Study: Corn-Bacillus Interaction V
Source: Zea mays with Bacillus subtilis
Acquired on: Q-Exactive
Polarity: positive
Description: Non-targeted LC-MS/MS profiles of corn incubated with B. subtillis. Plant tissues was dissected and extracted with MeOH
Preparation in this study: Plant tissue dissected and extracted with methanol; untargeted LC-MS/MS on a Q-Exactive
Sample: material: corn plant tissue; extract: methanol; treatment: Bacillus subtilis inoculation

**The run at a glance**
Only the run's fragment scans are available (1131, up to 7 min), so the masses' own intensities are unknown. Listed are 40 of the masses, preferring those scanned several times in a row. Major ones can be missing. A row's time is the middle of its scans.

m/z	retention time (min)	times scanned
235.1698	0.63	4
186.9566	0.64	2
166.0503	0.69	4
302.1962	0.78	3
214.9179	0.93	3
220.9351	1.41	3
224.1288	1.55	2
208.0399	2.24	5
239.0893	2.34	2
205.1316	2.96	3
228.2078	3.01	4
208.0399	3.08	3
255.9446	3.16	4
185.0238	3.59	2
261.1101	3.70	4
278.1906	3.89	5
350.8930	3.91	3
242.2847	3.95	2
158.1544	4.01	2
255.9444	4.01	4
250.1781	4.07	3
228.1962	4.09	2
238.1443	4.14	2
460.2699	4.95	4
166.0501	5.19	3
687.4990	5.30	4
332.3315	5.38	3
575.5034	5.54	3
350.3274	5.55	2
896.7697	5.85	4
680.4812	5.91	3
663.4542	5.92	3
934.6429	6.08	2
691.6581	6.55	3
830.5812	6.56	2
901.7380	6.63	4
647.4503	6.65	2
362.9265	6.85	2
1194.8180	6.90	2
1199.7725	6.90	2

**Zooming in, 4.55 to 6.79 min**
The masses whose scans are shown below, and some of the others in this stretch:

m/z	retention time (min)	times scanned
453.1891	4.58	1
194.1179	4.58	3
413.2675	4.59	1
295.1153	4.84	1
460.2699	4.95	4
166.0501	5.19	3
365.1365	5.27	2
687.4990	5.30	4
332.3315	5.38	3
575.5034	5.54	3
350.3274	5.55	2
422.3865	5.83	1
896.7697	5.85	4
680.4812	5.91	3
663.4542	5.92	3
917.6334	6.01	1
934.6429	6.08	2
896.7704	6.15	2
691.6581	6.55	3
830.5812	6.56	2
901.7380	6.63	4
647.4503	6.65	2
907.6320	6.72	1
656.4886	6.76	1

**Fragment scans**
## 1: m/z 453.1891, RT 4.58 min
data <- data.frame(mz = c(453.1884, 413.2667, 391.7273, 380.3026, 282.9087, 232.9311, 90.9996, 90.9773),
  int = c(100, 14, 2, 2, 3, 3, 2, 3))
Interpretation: The ion is C24H30NaO7+. Another ion of the same compound would help confirm this.

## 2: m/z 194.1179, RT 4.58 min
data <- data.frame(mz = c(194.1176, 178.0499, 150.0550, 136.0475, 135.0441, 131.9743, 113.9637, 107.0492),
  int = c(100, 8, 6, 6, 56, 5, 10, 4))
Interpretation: Best ion formula, uncertain: C11H16NO2+.
Peak formulas, by exact mass: 194.1176 C11H16NO2+ precursor; 150.0550 C8H8NO2+ (loss of C3H8); 135.0441 C8H7O2+ (loss of C3H9N); 107.0492 C7H7O+ (loss of C4H9NO)

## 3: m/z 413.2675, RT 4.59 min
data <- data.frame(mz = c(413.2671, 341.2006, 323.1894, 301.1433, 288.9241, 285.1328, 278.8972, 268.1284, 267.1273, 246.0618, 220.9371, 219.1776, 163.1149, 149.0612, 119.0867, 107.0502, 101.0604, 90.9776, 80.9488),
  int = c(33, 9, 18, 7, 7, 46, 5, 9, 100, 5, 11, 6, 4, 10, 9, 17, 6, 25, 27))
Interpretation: Best ion formula, uncertain: C24H38NaO4+. This scan alone may not settle the call. Much of the strong signal is not assigned to this ion.

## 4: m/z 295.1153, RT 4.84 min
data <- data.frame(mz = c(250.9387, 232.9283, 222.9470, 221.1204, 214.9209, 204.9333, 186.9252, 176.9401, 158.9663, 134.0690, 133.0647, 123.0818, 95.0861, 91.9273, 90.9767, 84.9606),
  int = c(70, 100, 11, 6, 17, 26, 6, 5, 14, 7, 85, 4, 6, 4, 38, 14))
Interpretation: Best ion formula, uncertain: C13H20NaO6+. The call may need more than this one scan. Much of the strong signal is not assigned to this ion.

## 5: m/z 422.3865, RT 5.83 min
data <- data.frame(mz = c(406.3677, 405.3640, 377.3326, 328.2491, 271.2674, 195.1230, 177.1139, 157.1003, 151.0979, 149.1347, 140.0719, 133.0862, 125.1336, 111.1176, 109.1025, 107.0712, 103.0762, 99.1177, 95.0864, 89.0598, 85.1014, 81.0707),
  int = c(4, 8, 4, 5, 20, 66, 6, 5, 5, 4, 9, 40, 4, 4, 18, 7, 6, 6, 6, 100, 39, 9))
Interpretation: [M+NH4]+ of C23H48O5; a weak lead is 2-[2-[2-(2-pentadecoxyethoxy)ethoxy]ethoxy]ethanol, CCCCCCCCCCCCCCCOCCOCCOCCOCCO or something close to it. Class: Organooxygen compounds.
Peak formulas, by exact mass: 195.1230 C8H19O5+; 111.1176 C8H15+; 107.0712 C4H11O3+; 103.0762 C5H11O2+; 99.1177 C7H15+; 95.0864 C7H11+; 85.1014 C6H13+; 81.0707 C6H9+

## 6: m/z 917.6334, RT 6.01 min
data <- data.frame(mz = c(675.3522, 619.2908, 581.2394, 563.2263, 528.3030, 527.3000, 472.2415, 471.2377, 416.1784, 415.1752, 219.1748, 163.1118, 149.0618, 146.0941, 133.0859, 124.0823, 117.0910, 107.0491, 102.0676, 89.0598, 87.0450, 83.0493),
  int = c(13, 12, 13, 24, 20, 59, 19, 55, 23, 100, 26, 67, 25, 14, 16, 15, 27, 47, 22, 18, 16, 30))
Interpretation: Unassigned.

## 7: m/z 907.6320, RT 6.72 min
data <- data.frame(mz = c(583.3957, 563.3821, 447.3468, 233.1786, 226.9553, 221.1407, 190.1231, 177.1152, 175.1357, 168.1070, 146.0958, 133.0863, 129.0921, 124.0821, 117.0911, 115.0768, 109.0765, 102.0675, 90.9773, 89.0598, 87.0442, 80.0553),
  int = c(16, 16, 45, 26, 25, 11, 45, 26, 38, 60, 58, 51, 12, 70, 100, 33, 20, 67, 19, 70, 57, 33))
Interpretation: Not annotated.

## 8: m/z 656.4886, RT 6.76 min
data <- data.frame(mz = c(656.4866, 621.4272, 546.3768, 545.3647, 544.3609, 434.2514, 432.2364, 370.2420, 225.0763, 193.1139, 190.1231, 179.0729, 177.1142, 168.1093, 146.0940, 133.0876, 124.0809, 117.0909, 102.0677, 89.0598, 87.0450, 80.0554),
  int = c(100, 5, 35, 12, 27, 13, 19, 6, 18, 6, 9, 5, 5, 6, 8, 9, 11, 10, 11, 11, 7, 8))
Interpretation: Unknown.

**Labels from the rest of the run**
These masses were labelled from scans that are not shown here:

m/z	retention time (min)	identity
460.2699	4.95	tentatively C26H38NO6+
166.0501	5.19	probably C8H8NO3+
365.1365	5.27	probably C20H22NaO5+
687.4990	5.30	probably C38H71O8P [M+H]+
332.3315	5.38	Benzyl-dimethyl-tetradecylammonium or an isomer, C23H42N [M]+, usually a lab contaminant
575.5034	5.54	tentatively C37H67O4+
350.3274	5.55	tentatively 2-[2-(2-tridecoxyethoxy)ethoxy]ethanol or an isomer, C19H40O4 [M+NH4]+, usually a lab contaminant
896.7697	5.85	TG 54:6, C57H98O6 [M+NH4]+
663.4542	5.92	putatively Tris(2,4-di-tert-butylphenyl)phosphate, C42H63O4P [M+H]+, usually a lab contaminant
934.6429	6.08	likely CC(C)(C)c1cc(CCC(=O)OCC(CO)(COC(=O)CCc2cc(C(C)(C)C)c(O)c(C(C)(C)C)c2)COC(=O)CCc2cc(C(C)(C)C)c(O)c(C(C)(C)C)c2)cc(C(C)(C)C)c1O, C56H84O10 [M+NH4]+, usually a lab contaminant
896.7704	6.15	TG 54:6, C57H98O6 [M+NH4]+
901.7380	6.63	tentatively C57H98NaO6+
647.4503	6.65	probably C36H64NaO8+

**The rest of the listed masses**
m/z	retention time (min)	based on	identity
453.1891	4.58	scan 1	probably C24H30NaO7+
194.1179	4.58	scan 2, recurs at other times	tentatively C11H16NO2+ (perhaps background, or a peak's tail)
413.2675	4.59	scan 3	tentatively C24H38NaO4+ (the spectrum may be mixed)
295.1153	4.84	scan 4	tentatively C13H20NaO6+ (the spectrum may be mixed)
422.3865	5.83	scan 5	tentatively 2-[2-[2-(2-pentadecoxyethoxy)ethoxy]ethoxy]ethanol or an isomer, C23H48O5 [M+NH4]+, usually a lab contaminant
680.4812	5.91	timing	probably [M+NH4]+ of the molecule that gives 663.4542 (putatively Tris(2,4-di-tert-butylphenyl)phosphate), usually a lab contaminant
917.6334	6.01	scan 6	unlabelled
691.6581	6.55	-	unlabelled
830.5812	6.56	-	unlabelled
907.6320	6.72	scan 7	unlabelled
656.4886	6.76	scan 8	unlabelled

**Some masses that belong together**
- At 5.92 min, 2 masses probably come from one molecule, putatively Tris(2,4-di-tert-butylphenyl)phosphate (C42H63O4P), usually a lab contaminant: 663.4542 [M+H]+ and 680.4812 [M+NH4]+.